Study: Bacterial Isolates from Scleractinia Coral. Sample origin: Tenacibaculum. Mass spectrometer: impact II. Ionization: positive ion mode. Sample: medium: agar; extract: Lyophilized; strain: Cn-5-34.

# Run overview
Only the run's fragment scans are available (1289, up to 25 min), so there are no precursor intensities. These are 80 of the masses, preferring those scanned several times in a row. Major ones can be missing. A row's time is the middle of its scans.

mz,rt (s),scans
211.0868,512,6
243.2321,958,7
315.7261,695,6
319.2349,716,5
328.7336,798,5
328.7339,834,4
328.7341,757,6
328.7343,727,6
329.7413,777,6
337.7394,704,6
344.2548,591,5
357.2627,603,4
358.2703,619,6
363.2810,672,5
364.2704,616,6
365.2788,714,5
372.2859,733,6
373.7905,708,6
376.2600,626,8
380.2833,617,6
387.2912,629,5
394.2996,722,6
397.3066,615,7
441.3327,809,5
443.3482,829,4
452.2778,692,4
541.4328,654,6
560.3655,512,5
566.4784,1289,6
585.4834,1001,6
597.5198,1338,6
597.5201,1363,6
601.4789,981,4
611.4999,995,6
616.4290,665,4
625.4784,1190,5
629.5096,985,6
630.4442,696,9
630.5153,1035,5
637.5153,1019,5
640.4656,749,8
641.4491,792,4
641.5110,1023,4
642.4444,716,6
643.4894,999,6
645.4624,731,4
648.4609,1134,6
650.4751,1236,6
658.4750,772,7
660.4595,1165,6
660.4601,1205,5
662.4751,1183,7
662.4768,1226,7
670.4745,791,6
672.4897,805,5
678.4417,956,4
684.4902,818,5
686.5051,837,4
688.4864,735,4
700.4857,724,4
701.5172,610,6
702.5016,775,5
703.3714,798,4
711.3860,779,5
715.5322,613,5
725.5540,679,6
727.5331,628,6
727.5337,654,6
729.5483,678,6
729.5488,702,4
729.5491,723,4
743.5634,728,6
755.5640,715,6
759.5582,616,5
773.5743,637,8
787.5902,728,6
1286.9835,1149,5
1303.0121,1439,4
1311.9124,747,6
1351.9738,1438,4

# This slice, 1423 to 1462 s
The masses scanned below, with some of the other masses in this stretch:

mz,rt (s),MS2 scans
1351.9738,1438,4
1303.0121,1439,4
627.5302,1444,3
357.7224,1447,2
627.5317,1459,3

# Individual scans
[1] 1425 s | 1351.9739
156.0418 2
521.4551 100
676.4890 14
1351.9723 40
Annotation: Composition C72H141N2O16P2+; not identified further. Another ion of the same compound would help confirm this. Some main peaks are unassigned, so the spectrum may be mixed.

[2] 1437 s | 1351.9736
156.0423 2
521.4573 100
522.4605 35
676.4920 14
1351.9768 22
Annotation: Composition C72H141N2O16P2+; not identified further. Another ion of the same compound would help confirm this. Some main peaks are unassigned, so the spectrum may be mixed.

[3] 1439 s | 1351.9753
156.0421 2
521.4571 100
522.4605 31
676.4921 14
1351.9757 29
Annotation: Best ion formula, uncertain: C72H141N2O16P2+. Another ion of the same compound would help confirm this. Some main peaks are unassigned, so the spectrum may be mixed.

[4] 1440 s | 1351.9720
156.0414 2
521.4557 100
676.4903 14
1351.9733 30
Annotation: Composition C72H141N2O16P2+; not identified further. Another ion of the same compound would help confirm this. Some main peaks are unassigned, so the spectrum may be mixed.

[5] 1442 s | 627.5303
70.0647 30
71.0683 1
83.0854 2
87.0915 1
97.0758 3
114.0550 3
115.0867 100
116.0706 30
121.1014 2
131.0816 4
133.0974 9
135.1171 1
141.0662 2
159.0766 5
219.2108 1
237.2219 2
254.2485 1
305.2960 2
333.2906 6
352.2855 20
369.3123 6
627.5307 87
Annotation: C36H71N2O6+; most likely C36H70N2O6 as [M+H]+. No structure assigned.
Annotated peaks: 70.0647 C4H8N+; 115.0867 C5H11N2O+; 116.0706 C5H10NO2+; 133.0974 C5H13N2O2+; 159.0766 C6H11N2O3+; 333.2906 C21H37N2O+; 352.2855 C21H38NO3+; 369.3123 C21H41N2O3+; 627.5307 precursor

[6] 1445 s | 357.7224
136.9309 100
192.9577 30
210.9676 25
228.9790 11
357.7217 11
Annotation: Likely inorganic or metal-containing ion.

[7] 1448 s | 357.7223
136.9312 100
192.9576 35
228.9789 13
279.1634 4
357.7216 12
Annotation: Likely inorganic or metal-containing ion.

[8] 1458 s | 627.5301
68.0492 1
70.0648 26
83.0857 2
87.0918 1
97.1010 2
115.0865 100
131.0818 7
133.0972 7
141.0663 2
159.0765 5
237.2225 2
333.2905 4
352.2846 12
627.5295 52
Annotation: C36H71N2O6+; most likely C36H70N2O6 as [M+H]+. No structure assigned. Class: Carboxylic acids and derivatives.
Annotated peaks: 70.0648 C4H8N+; 115.0865 C5H11N2O+; 131.0818 C5H11N2O2+; 133.0972 C5H13N2O2+; 159.0765 C6H11N2O3+; 352.2846 C21H38NO3+; 627.5295 precursor

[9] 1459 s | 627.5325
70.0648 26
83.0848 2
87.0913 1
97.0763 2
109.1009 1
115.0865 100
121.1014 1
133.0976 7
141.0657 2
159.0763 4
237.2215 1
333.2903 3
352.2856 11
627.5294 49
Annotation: C36H71N2O6+; most likely C36H70N2O6 as [M+H]+. No structure assigned.
Annotated peaks: 70.0648 C4H8N+; 115.0865 C5H11N2O+; 133.0976 C5H13N2O2+; 352.2856 C21H38NO3+; 627.5294 precursor

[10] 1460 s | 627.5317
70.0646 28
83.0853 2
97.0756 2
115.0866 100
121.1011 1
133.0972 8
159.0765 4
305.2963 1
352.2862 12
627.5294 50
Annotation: Best ion formula, uncertain: C36H71N2O6+.
Annotated peaks: 70.0646 C4H8N+; 115.0866 C5H11N2O+; 133.0972 C5H13N2O2+; 159.0765 C6H11N2O3+; 352.2862 C21H38NO3+; 627.5294 precursor

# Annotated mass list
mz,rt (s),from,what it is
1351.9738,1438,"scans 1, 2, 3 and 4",probably C72H141N2O16P2+ (the spectrum may be mixed)
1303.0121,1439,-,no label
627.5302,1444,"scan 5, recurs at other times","probably C36H70N2O6 [M+H]+ (perhaps background, or a peak's tail)"
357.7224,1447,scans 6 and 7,probably an inorganic or metal-containing ion
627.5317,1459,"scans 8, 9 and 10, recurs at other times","probably C36H70N2O6 [M+H]+ (perhaps background, or a peak's tail)"